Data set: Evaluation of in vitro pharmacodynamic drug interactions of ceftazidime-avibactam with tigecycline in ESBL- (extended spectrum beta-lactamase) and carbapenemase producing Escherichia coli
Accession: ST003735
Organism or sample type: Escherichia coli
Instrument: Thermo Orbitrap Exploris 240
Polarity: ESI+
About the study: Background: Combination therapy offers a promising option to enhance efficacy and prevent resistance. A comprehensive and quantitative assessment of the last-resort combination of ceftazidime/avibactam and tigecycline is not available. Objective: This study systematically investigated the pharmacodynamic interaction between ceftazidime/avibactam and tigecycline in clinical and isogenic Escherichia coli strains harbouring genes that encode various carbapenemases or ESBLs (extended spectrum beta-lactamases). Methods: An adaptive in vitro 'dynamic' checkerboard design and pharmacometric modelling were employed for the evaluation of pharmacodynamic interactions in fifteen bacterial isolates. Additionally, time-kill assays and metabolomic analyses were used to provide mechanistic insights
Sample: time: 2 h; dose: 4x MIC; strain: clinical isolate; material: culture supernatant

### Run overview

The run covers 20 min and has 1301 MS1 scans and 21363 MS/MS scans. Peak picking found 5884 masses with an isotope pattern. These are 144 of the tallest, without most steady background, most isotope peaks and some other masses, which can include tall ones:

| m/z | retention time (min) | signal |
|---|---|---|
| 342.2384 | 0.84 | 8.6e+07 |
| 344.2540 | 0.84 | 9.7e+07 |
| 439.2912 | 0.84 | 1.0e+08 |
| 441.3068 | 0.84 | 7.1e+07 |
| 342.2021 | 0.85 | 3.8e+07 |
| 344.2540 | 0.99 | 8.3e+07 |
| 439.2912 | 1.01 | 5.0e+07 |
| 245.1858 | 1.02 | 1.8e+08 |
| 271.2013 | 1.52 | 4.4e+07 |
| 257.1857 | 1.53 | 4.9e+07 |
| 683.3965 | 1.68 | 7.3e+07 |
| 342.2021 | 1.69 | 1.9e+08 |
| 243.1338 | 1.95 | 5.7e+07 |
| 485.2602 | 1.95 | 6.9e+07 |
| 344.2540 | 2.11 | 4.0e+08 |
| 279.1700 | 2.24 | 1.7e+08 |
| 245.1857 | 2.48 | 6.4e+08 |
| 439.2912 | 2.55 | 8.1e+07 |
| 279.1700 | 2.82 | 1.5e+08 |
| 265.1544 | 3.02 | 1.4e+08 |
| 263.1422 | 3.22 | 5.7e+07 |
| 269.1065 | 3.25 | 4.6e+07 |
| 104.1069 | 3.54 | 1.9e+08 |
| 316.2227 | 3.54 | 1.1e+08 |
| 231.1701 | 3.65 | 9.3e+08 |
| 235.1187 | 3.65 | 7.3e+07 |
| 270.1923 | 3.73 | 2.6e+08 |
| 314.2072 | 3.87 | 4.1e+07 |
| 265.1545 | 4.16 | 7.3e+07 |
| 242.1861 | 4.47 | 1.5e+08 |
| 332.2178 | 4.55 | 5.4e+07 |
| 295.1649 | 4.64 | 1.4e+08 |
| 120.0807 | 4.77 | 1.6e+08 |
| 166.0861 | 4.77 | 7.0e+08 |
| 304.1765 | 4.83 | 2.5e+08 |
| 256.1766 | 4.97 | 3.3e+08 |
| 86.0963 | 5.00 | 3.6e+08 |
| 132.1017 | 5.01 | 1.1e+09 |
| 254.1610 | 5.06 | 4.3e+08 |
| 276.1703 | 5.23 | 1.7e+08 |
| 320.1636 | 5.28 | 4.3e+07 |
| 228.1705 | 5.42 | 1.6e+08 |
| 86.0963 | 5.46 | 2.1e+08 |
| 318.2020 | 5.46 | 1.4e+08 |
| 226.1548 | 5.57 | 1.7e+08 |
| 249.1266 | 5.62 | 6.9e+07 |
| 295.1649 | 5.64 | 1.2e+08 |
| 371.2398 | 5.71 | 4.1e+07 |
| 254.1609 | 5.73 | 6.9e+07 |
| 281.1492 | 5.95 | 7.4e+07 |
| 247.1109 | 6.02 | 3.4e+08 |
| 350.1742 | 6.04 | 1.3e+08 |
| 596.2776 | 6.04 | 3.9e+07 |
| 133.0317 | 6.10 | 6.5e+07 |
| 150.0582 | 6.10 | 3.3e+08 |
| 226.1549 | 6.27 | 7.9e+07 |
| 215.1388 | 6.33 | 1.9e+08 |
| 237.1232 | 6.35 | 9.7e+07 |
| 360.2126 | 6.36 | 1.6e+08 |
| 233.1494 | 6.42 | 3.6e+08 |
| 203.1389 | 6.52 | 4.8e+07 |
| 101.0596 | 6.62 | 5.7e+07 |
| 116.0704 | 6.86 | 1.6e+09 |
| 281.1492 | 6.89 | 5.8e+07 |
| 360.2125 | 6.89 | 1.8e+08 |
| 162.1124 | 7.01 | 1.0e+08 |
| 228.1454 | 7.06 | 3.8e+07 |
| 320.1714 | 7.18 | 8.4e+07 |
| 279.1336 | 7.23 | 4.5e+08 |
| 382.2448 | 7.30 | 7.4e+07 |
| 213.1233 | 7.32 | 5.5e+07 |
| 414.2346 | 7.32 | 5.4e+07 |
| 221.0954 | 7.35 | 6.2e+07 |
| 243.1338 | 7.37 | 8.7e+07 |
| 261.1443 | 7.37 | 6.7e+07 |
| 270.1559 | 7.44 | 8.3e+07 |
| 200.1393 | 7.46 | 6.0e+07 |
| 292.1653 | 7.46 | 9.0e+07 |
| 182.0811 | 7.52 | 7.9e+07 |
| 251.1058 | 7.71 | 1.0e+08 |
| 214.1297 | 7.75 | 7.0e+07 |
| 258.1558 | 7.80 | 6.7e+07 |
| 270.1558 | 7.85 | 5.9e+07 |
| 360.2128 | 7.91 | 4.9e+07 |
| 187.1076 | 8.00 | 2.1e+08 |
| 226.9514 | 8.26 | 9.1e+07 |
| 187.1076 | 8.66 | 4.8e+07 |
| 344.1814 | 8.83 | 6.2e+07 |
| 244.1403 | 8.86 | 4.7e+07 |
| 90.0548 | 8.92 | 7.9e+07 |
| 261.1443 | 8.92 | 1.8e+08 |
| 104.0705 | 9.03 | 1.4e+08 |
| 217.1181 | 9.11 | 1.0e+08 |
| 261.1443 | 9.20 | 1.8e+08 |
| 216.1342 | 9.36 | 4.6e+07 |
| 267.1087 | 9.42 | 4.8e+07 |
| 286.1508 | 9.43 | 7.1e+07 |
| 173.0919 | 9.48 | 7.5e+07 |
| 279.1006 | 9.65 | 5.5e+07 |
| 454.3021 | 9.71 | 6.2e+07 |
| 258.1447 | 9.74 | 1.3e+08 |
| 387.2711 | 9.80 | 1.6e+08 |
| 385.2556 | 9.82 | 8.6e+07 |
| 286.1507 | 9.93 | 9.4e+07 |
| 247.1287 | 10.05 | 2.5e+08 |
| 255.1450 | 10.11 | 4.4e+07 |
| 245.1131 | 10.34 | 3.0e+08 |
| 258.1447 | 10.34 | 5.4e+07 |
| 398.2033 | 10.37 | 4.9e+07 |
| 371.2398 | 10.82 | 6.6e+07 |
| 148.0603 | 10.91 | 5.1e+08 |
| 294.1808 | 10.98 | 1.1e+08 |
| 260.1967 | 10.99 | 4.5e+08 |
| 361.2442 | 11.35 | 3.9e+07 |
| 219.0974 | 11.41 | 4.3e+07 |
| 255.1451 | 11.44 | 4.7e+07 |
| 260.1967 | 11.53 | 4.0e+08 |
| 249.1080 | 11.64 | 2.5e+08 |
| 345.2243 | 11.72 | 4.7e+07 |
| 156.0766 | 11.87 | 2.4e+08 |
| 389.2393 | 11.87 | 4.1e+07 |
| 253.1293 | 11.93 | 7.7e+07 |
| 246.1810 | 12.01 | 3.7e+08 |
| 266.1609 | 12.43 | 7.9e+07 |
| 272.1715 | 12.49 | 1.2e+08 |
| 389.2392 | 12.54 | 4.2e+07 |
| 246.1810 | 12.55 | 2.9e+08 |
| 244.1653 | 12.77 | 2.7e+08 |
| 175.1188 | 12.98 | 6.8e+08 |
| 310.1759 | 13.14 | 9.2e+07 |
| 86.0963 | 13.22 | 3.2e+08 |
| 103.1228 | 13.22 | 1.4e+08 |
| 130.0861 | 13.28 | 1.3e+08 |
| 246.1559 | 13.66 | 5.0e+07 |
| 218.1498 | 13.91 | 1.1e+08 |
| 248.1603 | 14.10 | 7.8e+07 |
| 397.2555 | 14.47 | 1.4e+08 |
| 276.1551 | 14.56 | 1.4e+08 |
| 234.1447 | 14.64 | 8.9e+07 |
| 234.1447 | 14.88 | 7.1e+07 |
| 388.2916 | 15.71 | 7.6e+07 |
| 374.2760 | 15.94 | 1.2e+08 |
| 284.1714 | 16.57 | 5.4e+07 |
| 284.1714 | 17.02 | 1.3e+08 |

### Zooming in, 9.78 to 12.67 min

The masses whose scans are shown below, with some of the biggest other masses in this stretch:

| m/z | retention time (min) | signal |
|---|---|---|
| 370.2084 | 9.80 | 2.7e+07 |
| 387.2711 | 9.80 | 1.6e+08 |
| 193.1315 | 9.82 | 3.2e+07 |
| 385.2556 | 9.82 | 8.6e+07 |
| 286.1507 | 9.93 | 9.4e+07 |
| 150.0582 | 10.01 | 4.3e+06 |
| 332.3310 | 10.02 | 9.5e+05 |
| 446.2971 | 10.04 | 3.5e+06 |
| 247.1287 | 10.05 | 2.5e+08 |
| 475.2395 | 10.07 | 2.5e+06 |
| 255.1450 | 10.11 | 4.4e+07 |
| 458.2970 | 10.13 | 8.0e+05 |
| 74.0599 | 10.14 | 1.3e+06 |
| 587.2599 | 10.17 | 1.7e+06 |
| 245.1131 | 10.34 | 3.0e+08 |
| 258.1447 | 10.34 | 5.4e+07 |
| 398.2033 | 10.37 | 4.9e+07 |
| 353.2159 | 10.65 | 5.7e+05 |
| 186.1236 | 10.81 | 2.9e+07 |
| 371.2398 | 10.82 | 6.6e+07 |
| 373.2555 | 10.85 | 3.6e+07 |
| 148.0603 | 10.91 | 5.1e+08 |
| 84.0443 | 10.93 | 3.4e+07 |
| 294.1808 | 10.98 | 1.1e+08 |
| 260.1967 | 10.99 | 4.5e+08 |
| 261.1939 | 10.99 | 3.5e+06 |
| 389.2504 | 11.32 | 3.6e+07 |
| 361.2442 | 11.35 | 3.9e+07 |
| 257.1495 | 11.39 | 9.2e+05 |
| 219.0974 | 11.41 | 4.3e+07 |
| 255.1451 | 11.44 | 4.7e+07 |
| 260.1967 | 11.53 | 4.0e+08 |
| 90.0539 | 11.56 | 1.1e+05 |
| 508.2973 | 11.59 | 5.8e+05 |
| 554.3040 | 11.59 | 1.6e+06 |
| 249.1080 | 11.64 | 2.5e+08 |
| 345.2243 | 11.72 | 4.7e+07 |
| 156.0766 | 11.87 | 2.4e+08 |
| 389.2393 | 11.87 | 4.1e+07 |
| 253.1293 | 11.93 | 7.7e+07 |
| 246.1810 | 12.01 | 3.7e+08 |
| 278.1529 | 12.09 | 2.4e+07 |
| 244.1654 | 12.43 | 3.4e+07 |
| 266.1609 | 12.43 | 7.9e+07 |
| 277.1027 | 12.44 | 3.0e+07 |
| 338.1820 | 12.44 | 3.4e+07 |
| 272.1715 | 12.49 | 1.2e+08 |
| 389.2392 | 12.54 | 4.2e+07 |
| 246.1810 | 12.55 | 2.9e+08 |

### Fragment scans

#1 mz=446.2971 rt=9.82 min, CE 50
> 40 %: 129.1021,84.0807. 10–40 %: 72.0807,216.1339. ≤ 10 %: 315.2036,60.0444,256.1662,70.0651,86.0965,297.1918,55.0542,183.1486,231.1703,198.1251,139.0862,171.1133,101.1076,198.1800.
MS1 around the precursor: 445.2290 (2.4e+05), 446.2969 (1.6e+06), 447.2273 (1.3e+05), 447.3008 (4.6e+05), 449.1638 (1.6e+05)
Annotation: Ion C20H40N5O6+, likely [M+H]+ of C20H39N5O6; structure open.
Fragment ions:
- 60.0444 C2H6NO+
- 70.0651 C4H8N+
- 72.0807 C4H10N+
- 84.0807 C5H10N+
- 86.0965 C5H12N+
- 129.1021 C6H13N2O+
- 216.1339 C9H18N3O3+
- 256.1662 C12H22N3O3+
- 297.1918 C14H25N4O3+

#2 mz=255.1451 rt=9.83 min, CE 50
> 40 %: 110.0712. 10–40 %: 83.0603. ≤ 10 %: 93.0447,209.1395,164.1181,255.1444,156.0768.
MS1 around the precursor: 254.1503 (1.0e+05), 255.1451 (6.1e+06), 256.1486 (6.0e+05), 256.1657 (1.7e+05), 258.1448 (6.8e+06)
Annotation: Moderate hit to histidyl-dl-valine, CC(C)C(NC(=O)C(N)Cc1c[nH]cn1)C(=O)O; C11H18N4O3 as [M+H]+. The formula is firmer than the structure. Belongs to Organic acids and derivatives > Carboxylic acids and derivatives.
Fragment ions:
- 83.0603 C4H7N2+
- 93.0447 C5H5N2+
- 110.0712 C5H8N3+
- 156.0768 C6H10N3O2+ (loss of C5H9NO)
- 164.1181 C9H14N3+ (loss of C2H5NO3)
- 209.1395 C10H17N4O+ (loss of CH2O2)
- 255.1444 C11H19N4O3+ (precursor)

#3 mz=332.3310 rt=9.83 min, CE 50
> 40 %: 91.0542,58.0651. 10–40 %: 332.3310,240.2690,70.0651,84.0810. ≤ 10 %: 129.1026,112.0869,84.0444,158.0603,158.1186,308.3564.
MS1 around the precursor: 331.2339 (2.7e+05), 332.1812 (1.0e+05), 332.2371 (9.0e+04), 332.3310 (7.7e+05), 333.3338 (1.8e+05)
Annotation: The ion is C23H42N+. Class: Benzene and substituted derivatives.
Fragment ions:
- 58.0651 C3H8N+
- 70.0651 C4H8N+
- 84.0810 C5H10N+
- 91.0542 C7H7+
- 240.2690 C16H34N+ (loss of C7H8)
- 332.3310 C23H42N+ (precursor)

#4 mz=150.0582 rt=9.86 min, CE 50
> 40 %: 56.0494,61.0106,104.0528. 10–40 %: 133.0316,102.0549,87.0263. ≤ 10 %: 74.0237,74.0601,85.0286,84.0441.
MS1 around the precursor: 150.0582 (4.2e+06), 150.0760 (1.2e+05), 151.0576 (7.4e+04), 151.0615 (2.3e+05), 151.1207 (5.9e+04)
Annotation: Putatively Methionine (C5H11NO2S, [M+H]+): CSCCC(N)C(=O)O A positional isomer or stereoisomer could give the same spectrum. Compound class: Carboxylic acids and derivatives.
Fragment ions:
- 56.0494 C3H6N+ (loss of C2H6O2S)
- 61.0106 C2H5S+ (loss of C3H7NO2)
- 74.0237 C2H4NO2+ (loss of C3H8S)
- 74.0601 C3H8NO+ (loss of C2H4OS)
- 84.0441 C4H6NO+
- 85.0286 C4H5O2+
- 87.0263 C4H7S+ (loss of CH5NO2)
- 102.0549 C4H8NO2+ (loss of CH4S)
- 104.0528 C4H10NS+ (loss of CH2O2)
- 133.0316 C5H9O2S+ (loss of NH3)

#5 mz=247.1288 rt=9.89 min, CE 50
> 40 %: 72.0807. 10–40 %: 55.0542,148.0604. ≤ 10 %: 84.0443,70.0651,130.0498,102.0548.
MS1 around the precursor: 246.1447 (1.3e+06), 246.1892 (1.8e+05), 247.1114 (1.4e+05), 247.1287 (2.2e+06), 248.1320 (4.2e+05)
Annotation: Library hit: Val-Glu; C10H18N2O5; [M+H]+; CC(C)C(N)C(=O)NC(CCC(=O)O)C(=O)O. Isomers are not excluded. Belongs to Carboxylic acids and derivatives.
Fragment ions:
- 55.0542 C4H7+
- 72.0807 C4H10N+ valine immonium
- 84.0443 C4H6NO+
- 102.0548 C4H8NO2+
- 130.0498 C5H8NO3+
- 148.0604 C5H10NO4+ (piece *NC(CCC(=O)O)C(=O)O)

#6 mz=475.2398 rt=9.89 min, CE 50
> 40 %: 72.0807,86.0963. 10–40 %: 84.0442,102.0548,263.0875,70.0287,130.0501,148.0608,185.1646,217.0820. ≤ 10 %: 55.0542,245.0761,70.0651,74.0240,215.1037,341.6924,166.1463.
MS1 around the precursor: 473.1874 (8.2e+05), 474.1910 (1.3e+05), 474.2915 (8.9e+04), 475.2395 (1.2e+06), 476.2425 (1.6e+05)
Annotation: Ion C20H35N4O9+, likely [M+H]+ of C20H34N4O9; structure open. Class: Polypeptides.
Fragment ions:
- 55.0542 C4H7+
- 70.0287 C3H4NO+
- 70.0651 C4H8N+
- 72.0807 C4H10N+
- 74.0240 C2H4NO2+
- 84.0442 C4H6NO+
- 86.0963 C5H12N+
- 102.0548 C4H8NO2+
- 130.0501 C5H8NO3+
- 148.0608 C5H10NO4+
- 185.1646 C10H21N2O+
- 217.0820 C8H13N2O5+
- 245.0761 C9H13N2O6+
- 263.0875 C9H15N2O7+

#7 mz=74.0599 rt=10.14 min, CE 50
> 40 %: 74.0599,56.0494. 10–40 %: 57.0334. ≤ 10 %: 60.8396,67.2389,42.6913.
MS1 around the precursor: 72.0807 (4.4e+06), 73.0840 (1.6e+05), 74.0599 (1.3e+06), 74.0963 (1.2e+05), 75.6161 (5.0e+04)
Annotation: The ion is C3H8NO+. May be an in-source fragment.
Fragment ions:
- 56.0494 C3H6N+ (loss of H2O)
- 57.0334 C3H5O+ (loss of NH3)
- 74.0599 C3H8NO+ (precursor)

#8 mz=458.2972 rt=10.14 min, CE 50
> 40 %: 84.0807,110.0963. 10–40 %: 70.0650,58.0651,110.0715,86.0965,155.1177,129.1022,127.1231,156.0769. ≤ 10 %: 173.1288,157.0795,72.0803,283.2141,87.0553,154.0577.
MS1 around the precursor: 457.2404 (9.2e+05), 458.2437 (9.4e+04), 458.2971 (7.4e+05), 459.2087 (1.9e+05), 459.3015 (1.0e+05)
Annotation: Best ion formula, uncertain: C21H40N5O6+. The call may need more than this one scan.
Fragment ions:
- 58.0651 C3H8N+
- 70.0650 C4H8N+
- 72.0803 C4H10N+
- 84.0807 C5H10N+
- 86.0965 C5H12N+
- 87.0553 C3H7N2O+
- 110.0715 C5H8N3+
- 110.0963 C7H12N+
- 127.1231 C7H15N2+
- 129.1022 C6H13N2O+
- 155.1177 C8H15N2O+
- 156.0769 C6H10N3O2+
- 173.1288 C8H17N2O2+

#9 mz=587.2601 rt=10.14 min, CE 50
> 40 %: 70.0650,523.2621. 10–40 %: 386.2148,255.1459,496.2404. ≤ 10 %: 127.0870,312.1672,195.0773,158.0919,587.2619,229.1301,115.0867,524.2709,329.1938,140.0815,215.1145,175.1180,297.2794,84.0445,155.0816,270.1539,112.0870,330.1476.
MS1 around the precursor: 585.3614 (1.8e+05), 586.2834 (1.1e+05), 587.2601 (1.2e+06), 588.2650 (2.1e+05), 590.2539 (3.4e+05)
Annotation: Ion C23H39N8O8S+, likely [M+H]+ of C23H38N8O8S; structure open. Class: Polypeptides.
Candidates for C23H38N8O8S [M+H]+, with the chance of each:
- CS(=O)CCC(NC(=O)C1CCC(=O)N1)C(=O)NCC(=O)N1CCCC1C(=O)NC(CCCNC(=N)N)C(=O)O (in silico) 16%
- none of these 84%
Fragment ions:
- 70.0650 C4H8N+
- 115.0867 C5H11N2O+
- 127.0870 C6H11N2O+
- 140.0815 C6H10N3O+
- 158.0919 C6H12N3O2+
- 229.1301 C9H17N4O3+
- 255.1459 C11H19N4O3+
- 312.1672 C13H22N5O4+
- 386.2148 C15H28N7O5+
- 496.2404 C22H34N5O8+ (loss of CH5N3S)
- 523.2621 C22H35N8O7+ (loss of CH4OS)
- 587.2619 C23H39N8O8S+ (precursor)

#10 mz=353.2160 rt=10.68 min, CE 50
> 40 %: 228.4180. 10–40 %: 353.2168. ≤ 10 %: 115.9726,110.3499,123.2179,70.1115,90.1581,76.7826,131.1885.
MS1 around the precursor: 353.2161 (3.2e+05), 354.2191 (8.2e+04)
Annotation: The ion is C15H30N4NaO4+. Another ion of the same compound would help confirm this. Much of the strong signal is not assigned to this ion.

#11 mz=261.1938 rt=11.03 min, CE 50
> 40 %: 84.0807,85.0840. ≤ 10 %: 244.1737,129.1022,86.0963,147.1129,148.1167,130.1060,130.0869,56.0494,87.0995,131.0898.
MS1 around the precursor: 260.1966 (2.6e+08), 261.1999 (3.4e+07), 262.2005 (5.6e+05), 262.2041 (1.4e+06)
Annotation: Fragments with one fitting formula: 129.1022 C6H13N2O+, 84.0807 C5H10N+. No formula scored well. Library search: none. The spectrum may be mixed.

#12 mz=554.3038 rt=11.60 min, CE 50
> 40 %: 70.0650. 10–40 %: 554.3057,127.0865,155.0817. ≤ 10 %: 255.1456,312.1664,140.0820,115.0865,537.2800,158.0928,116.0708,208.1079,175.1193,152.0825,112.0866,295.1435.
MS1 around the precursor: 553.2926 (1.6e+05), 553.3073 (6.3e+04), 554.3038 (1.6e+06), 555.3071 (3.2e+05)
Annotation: Ion C23H40N9O7+, likely [M+H]+ of C23H39N9O7; structure open. Class: Polypeptides.
Candidates for C23H39N9O7 [M+H]+, with the chance of each:
- CC(NC(=O)C1CCCN1C(=O)CN)C(=O)NCC(=O)N1CCCC1C(=O)NC(CCCN=C(N)N)C(=O)O 33%
- none of these 67%
Fragment ions:
- 70.0650 C4H8N+
- 115.0865 C5H11N2O+
- 127.0865 C6H11N2O+
- 140.0820 C6H10N3O+
- 155.0817 C7H11N2O2+
- 255.1456 C11H19N4O3+
- 312.1664 C13H22N5O4+
- 554.3057 C23H40N9O7+ (precursor)

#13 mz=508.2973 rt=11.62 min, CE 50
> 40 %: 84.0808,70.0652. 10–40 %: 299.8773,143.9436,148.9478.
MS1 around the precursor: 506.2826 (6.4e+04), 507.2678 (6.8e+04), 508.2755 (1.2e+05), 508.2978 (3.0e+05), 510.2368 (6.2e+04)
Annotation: Fragments with one fitting formula: 84.0808 C5H10N+, 70.0652 C4H8N+. No formula scored well. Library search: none.

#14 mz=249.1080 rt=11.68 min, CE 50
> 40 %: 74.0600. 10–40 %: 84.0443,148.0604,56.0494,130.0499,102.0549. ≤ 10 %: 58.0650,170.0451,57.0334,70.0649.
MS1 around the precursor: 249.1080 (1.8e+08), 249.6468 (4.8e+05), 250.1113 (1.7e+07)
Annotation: The ion is C9H17N2O6+. Class: Carboxylic acids and derivatives.
Fragment ions:
- 56.0494 C3H6N+
- 58.0650 C3H8N+
- 74.0600 C3H8NO+
- 84.0443 C4H6NO+
- 102.0549 C4H8NO2+
- 130.0499 C5H8NO3+
- 148.0604 C5H10NO4+

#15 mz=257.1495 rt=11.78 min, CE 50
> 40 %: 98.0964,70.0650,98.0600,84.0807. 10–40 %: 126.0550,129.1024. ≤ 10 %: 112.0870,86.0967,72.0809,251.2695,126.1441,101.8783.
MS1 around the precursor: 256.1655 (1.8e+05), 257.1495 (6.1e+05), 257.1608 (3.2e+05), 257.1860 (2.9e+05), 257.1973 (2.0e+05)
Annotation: Ion C12H21N2O4+, likely [M+H]+ of C12H20N2O4; structure open. Class: Carboxylic acids and derivatives. The spectrum may be mixed.
Candidates for C12H20N2O4 [M+H]+, with the chance of each:
- CCC(C)C(NC(=O)C1CCCN1C=O)C(=O)O (in silico) 8%
- CC(C)CC(NC(=O)C1CCCN1C=O)C(=O)O (in silico) 7%
- none of these 85%
Fragment ions:
- 70.0650 C4H8N+
- 72.0809 C4H10N+
- 84.0807 C5H10N+
- 86.0967 C5H12N+
- 98.0600 C5H8NO+
- 98.0964 C6H12N+
- 126.0550 C6H8NO2+
- 129.1024 C6H13N2O+

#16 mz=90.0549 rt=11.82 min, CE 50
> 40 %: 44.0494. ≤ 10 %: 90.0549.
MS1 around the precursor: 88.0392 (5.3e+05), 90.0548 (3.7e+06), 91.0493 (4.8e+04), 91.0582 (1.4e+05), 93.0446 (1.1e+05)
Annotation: Tentatively Alanine, CC(N)C(=O)O (C3H7NO2, [M+H]+). Class: Carboxylic acids and derivatives.
Candidates for C3H7NO2 [M+H]+, with the chance of each:
- Alanine, CC(N)C(=O)O 51%
- Sarcosine, CNCC(=O)O 13%
- none of these 36%
Fragment ions:
- 44.0494 C2H6N+ (loss of CH2O2)
- 90.0549 C3H8NO2+ (precursor)

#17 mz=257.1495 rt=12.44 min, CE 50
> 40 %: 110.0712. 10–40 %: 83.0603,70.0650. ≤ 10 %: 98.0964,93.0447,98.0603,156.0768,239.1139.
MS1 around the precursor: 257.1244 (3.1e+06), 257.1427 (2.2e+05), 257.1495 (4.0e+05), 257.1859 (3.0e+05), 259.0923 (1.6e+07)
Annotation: The ion is C12H21N2O4+. This scan alone may not settle the call. The spectrum may be mixed.

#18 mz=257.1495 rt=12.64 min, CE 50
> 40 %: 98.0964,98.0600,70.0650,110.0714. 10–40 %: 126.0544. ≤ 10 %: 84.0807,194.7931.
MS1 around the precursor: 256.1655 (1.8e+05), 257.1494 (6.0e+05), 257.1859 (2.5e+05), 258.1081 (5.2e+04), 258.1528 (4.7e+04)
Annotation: Ion C12H21N2O4+, likely [M+H]+ of C12H20N2O4; structure open. Class: Carboxylic acids and derivatives.
Candidates for C12H20N2O4 [M+H]+, with the chance of each:
- CCC(C)C(NC(=O)CN1CCCC1=O)C(=O)O 10%
- CC(C)CC(NC(=O)C1CCCN1C=O)C(=O)O (in silico) 6%
- CCC(C)C(NC(=O)C1CCCN1C=O)C(=O)O (in silico) 5%
- CC(C)CC(NC(=O)CN1CCCC1=O)C(=O)O 3%
- none of these 76%
Fragment ions:
- 70.0650 C4H8N+
- 84.0807 C5H10N+
- 98.0600 C5H8NO+
- 98.0964 C6H12N+
- 126.0544 C6H8NO2+

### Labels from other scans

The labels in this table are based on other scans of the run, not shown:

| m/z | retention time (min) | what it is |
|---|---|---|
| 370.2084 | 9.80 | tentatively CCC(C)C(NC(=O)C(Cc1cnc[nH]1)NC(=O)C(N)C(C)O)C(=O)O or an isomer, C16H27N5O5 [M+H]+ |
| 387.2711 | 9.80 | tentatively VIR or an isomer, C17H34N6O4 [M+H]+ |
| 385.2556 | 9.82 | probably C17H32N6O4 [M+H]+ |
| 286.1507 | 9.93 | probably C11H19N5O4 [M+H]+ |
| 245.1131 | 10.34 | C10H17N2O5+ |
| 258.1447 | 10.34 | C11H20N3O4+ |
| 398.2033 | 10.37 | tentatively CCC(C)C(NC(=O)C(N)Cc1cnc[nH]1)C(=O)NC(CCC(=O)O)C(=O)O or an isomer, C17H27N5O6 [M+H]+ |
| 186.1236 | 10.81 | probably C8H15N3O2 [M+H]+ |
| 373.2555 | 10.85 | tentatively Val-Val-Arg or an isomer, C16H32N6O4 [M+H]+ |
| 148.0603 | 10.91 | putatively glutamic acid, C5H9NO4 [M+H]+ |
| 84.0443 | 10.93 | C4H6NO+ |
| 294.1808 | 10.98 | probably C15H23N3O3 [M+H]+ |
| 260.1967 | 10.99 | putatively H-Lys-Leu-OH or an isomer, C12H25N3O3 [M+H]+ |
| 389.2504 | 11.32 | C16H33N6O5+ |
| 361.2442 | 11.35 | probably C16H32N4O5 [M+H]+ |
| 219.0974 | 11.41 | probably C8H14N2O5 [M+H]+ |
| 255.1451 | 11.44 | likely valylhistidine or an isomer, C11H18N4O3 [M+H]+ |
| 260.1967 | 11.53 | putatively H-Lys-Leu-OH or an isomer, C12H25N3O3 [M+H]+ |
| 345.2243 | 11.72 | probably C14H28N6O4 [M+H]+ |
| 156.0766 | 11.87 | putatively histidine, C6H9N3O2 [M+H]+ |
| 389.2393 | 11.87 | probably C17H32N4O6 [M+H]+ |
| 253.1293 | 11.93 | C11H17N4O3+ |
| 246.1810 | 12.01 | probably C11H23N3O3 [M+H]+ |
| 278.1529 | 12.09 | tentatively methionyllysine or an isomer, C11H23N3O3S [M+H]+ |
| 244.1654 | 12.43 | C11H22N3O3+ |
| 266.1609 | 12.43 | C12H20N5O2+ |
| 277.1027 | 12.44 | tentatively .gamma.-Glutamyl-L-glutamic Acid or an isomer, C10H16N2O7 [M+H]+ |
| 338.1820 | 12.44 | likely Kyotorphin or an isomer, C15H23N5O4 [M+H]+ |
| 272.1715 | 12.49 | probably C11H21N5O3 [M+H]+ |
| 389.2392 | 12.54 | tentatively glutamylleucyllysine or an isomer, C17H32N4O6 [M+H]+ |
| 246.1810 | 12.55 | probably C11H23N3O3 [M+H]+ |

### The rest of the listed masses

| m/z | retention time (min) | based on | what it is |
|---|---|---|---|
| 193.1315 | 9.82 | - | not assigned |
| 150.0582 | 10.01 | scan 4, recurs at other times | putatively Methionine, C5H11NO2S [M+H]+ (perhaps background, or a peak's tail) |
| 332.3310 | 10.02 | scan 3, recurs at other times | C23H42N+ (perhaps background, or a peak's tail) |
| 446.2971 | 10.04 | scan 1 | probably C20H39N5O6 [M+H]+ |
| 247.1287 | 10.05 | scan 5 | putatively Val-Glu, C10H18N2O5 [M+H]+ |
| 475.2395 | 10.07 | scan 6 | probably C20H34N4O9 [M+H]+ |
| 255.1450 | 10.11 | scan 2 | tentatively histidyl-dl-valine or an isomer, C11H18N4O3 [M+H]+ |
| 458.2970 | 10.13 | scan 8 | tentatively C21H40N5O6+ |
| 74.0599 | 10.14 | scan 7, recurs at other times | C3H8NO+ (perhaps background, or a peak's tail) |
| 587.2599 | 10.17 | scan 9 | probably C23H38N8O8S [M+H]+ |
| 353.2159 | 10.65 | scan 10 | probably C15H30N4NaO4+ (the spectrum may be mixed) |
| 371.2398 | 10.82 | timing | probably [2M+H]+ of the molecule that gives 186.1236 (C8H15N3O2) |
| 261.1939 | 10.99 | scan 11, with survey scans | probably an isotope peak of 260.1967 |
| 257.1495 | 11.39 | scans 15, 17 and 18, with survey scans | probably an isotope peak of 255.1451, and not the ion that its scan alone suggests |
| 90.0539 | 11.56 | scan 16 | tentatively Alanine, C3H7NO2 [M+H]+ |
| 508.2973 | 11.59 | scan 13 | not assigned |
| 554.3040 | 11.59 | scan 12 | probably C23H39N9O7 [M+H]+ |
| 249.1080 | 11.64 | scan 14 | C9H17N2O6+ |

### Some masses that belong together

- At 10.81 min, 2 masses probably come from one molecule, C8H15N3O2: 186.1236 [M+H]+ and 371.2398 [2M+H]+.